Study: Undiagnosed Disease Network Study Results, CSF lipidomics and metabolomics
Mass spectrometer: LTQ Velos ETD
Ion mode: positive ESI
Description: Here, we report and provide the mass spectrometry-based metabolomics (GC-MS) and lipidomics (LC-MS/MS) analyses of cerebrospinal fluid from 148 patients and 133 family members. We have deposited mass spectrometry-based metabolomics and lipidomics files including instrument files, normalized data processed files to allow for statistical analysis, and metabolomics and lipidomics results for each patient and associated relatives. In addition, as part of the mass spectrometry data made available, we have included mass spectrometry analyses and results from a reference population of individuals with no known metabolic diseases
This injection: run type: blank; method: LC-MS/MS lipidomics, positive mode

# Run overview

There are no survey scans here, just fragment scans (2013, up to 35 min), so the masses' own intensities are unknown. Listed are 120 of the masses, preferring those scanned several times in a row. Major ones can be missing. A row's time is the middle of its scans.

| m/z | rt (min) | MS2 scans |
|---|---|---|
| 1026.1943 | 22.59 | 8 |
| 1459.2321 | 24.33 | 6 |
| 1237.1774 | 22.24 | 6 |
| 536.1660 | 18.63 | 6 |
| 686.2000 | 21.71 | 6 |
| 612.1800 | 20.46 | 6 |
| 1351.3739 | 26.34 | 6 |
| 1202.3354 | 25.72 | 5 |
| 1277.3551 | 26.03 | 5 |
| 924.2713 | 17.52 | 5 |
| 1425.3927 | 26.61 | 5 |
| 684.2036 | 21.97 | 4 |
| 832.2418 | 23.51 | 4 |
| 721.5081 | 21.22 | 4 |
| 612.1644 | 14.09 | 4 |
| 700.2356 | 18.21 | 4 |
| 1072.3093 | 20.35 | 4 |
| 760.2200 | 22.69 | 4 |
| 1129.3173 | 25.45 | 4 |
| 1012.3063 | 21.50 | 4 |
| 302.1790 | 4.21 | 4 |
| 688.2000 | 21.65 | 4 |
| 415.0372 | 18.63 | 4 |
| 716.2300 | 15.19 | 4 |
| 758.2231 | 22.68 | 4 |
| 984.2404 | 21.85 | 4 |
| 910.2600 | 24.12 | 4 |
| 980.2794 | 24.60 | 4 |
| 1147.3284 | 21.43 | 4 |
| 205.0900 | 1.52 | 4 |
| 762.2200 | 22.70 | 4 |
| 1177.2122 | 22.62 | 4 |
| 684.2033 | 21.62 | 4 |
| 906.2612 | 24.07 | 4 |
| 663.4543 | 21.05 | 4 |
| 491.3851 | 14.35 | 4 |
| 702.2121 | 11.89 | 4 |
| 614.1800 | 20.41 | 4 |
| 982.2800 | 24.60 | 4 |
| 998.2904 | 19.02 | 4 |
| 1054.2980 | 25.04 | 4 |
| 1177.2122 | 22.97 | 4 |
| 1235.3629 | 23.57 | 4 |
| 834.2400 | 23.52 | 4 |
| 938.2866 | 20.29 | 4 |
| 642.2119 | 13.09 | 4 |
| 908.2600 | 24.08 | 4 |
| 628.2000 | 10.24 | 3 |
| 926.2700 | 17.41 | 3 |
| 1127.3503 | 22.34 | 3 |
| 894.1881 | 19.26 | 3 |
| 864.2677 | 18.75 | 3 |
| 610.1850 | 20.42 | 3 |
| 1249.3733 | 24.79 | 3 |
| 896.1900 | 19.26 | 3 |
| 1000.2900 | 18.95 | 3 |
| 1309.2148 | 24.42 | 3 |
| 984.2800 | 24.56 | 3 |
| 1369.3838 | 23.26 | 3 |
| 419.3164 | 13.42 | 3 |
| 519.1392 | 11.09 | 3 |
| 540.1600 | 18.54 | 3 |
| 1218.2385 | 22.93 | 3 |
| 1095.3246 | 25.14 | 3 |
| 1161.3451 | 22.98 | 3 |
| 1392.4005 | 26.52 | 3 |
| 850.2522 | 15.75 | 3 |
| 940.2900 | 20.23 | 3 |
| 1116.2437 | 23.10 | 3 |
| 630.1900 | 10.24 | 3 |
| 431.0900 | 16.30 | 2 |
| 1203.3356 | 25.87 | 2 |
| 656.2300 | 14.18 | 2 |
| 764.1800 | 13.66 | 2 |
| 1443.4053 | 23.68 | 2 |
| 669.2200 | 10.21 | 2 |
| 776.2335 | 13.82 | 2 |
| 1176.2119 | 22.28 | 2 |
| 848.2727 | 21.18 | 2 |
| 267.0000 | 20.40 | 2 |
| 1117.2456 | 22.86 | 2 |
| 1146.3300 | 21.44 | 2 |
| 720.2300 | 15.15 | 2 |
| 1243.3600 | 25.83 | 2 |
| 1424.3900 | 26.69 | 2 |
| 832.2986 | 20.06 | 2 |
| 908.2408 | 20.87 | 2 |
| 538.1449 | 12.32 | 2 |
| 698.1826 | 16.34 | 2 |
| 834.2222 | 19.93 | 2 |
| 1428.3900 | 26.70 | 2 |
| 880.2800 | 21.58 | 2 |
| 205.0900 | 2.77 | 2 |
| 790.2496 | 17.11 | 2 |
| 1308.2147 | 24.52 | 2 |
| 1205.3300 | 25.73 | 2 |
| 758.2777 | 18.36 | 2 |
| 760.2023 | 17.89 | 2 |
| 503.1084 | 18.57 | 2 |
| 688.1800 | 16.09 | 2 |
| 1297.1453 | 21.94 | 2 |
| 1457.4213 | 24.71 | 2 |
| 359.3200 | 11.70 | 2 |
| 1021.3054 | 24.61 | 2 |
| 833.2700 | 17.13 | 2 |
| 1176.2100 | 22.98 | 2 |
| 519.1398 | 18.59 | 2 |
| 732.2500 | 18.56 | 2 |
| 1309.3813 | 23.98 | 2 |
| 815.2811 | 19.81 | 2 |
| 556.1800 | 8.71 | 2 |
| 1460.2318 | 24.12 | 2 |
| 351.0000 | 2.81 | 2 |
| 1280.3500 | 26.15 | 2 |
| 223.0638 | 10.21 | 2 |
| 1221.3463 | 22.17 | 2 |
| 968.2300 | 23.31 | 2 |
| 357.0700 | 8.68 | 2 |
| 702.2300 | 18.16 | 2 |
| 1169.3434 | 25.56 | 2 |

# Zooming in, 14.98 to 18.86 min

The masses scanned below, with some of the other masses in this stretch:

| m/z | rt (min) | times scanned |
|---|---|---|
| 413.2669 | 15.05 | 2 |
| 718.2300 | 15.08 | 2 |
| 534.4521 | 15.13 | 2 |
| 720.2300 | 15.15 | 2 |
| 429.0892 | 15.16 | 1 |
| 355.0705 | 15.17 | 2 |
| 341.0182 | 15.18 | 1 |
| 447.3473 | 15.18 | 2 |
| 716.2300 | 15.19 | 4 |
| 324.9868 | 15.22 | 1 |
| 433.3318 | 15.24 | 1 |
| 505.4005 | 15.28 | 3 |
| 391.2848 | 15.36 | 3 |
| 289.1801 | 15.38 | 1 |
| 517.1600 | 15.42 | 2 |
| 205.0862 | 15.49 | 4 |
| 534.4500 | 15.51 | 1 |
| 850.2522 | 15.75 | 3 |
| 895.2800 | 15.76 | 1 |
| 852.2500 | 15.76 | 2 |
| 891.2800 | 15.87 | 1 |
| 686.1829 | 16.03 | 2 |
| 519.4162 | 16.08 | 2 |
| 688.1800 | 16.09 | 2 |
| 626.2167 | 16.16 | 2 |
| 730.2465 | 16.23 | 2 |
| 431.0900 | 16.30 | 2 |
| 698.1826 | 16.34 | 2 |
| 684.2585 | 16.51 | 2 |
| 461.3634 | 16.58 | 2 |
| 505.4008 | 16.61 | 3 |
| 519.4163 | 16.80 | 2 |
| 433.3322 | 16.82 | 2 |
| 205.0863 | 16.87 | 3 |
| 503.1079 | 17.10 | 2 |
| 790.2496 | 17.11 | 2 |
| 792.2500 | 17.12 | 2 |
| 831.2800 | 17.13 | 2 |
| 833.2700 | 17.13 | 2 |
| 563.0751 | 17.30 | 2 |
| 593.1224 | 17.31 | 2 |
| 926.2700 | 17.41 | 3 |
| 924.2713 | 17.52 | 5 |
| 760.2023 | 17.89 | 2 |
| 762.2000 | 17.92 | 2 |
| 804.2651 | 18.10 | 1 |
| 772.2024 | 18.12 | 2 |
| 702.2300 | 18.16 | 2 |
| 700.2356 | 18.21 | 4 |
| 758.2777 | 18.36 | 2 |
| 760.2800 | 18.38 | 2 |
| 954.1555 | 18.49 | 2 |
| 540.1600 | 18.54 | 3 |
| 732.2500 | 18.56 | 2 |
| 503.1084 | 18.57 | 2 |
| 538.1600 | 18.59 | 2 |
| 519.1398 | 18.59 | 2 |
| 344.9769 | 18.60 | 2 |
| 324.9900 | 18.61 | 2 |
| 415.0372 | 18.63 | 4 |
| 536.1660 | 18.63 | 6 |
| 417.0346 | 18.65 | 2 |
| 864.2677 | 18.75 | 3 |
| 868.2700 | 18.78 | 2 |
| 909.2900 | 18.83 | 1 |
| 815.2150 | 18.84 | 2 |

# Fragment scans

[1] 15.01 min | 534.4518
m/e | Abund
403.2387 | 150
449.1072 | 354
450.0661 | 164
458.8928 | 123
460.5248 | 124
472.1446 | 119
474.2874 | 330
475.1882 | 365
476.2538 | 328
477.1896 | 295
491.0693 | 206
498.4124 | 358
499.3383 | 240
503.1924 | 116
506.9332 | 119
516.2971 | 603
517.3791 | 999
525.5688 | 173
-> Best ion formula, uncertain: C33H60NO4+. A better scan would help confirm this. Some main peaks are unassigned, so the spectrum may be mixed.

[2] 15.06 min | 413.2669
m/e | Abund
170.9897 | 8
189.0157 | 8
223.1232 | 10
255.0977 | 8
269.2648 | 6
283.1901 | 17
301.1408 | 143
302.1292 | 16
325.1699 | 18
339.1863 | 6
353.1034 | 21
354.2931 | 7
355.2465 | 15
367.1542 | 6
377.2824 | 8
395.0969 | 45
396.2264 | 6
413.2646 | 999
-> [M+Na]+ of C24H38O4; a weak lead is Diisooctyl phthalate, CC(C)CCCCCOC(=O)c1ccccc1C(=O)OCCCCCC(C)C or something close to it. Class: Benzene and substituted derivatives.
Peaks:
- 189.0157: C8H6NaO4+
- 255.0977: C14H16NaO3+
- 301.1408: C16H22NaO4+
- 413.2646: precursor

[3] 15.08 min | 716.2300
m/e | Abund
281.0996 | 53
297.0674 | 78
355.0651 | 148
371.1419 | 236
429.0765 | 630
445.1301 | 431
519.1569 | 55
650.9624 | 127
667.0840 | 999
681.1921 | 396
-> Reads as siloxane background ion. A better scan would help confirm this.

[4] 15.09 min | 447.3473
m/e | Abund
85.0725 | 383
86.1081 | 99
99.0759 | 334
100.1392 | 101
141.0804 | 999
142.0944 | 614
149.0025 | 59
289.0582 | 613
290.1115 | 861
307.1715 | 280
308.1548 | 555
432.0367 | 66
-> Best ion formula, uncertain: C28H47O4+. A better scan would help confirm this. Some main peaks are unassigned, so the spectrum may be mixed.

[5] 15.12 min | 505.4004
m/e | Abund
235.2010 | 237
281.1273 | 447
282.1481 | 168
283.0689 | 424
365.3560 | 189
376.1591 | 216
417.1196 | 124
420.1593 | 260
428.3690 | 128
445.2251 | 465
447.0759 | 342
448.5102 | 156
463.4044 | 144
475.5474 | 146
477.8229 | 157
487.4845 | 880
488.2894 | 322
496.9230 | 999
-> Best ion formula, uncertain: C30H53N2O4+. A better scan would help confirm this. Some main peaks are unassigned, so the spectrum may be mixed.

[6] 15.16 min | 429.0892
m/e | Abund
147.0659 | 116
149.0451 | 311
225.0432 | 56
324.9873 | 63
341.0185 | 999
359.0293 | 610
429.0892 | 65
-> Reads as siloxane background ion.

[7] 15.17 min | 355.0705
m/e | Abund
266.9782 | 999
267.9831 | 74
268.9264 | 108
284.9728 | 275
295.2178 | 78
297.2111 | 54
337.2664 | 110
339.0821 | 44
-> Reads as siloxane background ion. A better scan would help confirm this.

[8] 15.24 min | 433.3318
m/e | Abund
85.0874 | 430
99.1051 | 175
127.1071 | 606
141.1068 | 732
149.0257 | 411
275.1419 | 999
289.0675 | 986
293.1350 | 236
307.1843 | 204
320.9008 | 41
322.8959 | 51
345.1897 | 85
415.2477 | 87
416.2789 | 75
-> Best ion formula, uncertain: C27H45O4+. A better scan would help confirm this. Some main peaks are unassigned, so the spectrum may be mixed.

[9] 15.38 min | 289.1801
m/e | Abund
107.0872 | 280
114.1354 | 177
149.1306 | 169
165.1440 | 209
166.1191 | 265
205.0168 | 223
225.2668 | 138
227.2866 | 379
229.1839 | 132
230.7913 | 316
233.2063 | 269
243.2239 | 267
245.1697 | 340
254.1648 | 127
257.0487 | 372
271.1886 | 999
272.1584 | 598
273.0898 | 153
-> Best ion formula, uncertain: C18H25O3+. A better scan would help confirm this. Some main peaks are unassigned, so the spectrum may be mixed.

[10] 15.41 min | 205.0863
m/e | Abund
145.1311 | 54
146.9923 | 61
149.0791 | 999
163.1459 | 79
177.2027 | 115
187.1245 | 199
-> Best ion formula, uncertain: C12H13O3+. A better scan would help confirm this. Some main peaks are unassigned, so the spectrum may be mixed.

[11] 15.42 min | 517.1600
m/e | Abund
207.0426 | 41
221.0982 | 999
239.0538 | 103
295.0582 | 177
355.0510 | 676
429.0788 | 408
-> Reads as siloxane background ion. A better scan would help confirm this.

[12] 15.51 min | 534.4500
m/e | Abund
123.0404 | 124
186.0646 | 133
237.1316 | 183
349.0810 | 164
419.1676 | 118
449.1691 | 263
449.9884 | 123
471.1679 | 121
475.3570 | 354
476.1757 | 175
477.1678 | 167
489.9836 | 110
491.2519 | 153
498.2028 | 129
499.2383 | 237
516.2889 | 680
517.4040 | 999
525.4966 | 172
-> Best ion formula, uncertain: C33H60NO4+. A better scan would help confirm this. Some main peaks are unassigned, so the spectrum may be mixed.

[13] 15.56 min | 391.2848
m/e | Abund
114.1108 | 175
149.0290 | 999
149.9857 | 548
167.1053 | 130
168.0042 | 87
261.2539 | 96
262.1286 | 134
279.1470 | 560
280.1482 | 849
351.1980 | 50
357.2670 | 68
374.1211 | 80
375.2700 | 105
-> Best ion formula, uncertain: C24H39O4+. Some main peaks are unassigned, so the spectrum may be mixed.

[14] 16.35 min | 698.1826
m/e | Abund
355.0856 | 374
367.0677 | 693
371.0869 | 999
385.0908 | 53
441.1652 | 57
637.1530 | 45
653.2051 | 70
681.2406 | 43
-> Reads as siloxane background ion. A better scan would help confirm this.

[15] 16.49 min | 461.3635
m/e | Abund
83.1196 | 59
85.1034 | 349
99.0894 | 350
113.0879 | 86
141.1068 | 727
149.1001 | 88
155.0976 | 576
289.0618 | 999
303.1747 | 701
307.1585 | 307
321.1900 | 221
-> Best ion formula, uncertain: C29H49O4+. A better scan would help confirm this. Some main peaks are unassigned, so the spectrum may be mixed.

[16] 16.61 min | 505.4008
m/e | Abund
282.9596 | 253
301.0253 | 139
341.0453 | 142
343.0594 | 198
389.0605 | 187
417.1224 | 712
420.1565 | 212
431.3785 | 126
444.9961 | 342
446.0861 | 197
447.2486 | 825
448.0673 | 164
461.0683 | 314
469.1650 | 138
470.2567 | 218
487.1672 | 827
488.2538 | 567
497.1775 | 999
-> Best ion formula, uncertain: C30H53N2O4+. A better scan would help confirm this. Some main peaks are unassigned, so the spectrum may be mixed.

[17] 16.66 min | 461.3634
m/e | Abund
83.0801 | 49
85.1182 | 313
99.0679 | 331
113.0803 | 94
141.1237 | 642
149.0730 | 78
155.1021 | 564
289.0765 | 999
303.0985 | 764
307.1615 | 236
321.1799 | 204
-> The ion is C29H49O4+. A better scan would help confirm this. Some main peaks are unassigned, so the spectrum may be mixed.

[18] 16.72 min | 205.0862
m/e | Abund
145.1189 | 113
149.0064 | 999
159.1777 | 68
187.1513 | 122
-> Best ion formula, uncertain: C12H13O3+. A better scan would help confirm this. Some main peaks are unassigned, so the spectrum may be mixed.

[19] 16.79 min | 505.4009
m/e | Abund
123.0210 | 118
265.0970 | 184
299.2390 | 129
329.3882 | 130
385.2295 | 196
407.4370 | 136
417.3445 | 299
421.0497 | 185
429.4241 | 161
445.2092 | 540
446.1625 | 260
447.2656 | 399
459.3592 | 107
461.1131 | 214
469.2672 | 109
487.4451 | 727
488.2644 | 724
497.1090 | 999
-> Best ion formula, uncertain: C30H53N2O4+. A better scan would help confirm this. Some main peaks are unassigned, so the spectrum may be mixed.

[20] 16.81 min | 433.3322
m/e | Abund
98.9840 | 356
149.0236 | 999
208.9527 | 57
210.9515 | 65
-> Best ion formula, uncertain: C27H45O4+.
Peaks:
- 149.0236: C8H5O3+
Chance of each structure for C27H44O4 [M+H]+:
- 0.16 2-O-decyl 1-O-nonyl benzene-1,2-dicarboxylate, CCCCCCCCCCOC(=O)c1ccccc1C(=O)OCCCCCCCCC
- 0.84 not listed

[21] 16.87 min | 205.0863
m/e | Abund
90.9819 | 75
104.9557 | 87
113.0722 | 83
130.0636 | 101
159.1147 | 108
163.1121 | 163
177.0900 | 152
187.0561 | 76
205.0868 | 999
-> The ion is C12H13O3+. A better scan would help confirm this.

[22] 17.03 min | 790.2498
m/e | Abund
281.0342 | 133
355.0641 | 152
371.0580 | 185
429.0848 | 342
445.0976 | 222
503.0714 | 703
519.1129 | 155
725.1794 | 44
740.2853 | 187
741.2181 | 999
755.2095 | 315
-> Reads as siloxane background ion. A better scan would help confirm this.

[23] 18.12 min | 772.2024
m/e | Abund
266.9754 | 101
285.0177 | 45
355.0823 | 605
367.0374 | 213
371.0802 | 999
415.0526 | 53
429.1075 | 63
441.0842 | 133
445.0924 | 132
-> Reads as siloxane background ion. A better scan would help confirm this.

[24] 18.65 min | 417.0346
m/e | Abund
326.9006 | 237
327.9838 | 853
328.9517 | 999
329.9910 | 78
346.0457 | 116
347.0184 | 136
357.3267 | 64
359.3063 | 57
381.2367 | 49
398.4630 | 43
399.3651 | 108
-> Reads as inorganic or metal-containing ion. A better scan would help confirm this.

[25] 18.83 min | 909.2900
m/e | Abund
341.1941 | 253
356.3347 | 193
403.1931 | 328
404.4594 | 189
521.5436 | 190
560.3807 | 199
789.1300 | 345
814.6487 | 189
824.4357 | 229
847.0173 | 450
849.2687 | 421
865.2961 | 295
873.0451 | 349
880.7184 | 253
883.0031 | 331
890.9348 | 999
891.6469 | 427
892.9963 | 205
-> Precursor loses CO2 to 865.2961, C2H4O2 to 849.2687.

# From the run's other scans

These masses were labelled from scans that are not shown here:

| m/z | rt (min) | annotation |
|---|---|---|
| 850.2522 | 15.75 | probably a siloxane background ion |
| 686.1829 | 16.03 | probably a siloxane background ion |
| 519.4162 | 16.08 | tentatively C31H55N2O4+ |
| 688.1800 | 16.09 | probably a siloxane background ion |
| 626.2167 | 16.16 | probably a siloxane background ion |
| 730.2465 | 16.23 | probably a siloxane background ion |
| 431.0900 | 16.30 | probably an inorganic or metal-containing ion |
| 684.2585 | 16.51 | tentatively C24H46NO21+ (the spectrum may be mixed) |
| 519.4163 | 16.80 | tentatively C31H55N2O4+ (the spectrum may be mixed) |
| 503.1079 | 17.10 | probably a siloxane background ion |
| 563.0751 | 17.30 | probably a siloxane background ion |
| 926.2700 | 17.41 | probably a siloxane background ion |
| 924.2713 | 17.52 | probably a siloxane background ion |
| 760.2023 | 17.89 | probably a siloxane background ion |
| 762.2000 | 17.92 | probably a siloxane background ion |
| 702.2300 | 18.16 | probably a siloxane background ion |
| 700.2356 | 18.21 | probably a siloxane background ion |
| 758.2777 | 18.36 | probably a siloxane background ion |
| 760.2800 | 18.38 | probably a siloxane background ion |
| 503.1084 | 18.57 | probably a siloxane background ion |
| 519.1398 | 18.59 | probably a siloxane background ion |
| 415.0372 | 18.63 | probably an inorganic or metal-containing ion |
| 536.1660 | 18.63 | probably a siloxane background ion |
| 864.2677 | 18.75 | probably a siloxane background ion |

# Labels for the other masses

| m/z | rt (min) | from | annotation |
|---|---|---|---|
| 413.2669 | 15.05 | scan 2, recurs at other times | tentatively Diisooctyl phthalate or an isomer, C24H38O4 [M+Na]+, usually a lab contaminant (perhaps background, or a peak's tail) |
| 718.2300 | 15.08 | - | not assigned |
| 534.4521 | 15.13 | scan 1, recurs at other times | tentatively C33H60NO4+ (the spectrum may be mixed) (perhaps background, or a peak's tail) |
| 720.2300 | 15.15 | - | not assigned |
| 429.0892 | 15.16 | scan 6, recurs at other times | probably a siloxane background ion (perhaps background, or a peak's tail) |
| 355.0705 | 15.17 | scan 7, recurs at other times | probably a siloxane background ion (perhaps background, or a peak's tail) |
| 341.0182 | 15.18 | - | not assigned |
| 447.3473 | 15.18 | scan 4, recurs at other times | tentatively C28H47O4+ (the spectrum may be mixed) (perhaps background, or a peak's tail) |
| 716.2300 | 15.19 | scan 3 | probably a siloxane background ion |
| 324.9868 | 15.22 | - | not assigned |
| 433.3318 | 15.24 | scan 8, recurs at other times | tentatively C27H45O4+ (the spectrum may be mixed) (perhaps background, or a peak's tail) |
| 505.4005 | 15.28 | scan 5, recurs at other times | tentatively C30H53N2O4+ (the spectrum may be mixed) (perhaps background, or a peak's tail) |
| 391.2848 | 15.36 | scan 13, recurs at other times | tentatively C24H39O4+ (the spectrum may be mixed) (perhaps background, or a peak's tail) |
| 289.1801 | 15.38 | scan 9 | tentatively C18H25O3+ (the spectrum may be mixed) |
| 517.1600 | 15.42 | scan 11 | probably a siloxane background ion |
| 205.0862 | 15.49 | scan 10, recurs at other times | tentatively C12H13O3+ (the spectrum may be mixed) (perhaps background, or a peak's tail) |
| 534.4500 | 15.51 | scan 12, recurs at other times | tentatively C33H60NO4+ (the spectrum may be mixed) (perhaps background, or a peak's tail) |
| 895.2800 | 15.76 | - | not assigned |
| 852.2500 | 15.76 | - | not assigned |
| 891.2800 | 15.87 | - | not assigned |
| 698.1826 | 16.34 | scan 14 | probably a siloxane background ion |
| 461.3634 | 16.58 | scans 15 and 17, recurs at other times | tentatively C29H49O4+ (the spectrum may be mixed) (perhaps background, or a peak's tail) |
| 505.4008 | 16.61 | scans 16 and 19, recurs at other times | tentatively C30H53N2O4+ (the spectrum may be mixed) (perhaps background, or a peak's tail) |
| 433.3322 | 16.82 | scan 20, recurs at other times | tentatively C27H45O4+ (perhaps background, or a peak's tail) |
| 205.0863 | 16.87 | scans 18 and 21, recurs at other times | tentatively C12H13O3+ (the spectrum may be mixed) (perhaps background, or a peak's tail) |
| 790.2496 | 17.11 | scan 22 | probably a siloxane background ion |
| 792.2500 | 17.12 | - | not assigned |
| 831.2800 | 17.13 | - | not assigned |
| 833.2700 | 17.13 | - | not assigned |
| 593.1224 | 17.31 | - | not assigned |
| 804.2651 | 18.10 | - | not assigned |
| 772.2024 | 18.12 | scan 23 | probably a siloxane background ion |
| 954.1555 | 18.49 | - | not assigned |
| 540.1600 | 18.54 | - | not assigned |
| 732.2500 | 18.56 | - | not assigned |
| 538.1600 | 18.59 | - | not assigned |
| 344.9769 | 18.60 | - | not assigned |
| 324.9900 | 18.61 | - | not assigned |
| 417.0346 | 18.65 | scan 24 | probably an inorganic or metal-containing ion |
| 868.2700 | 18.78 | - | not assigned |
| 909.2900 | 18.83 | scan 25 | not assigned |
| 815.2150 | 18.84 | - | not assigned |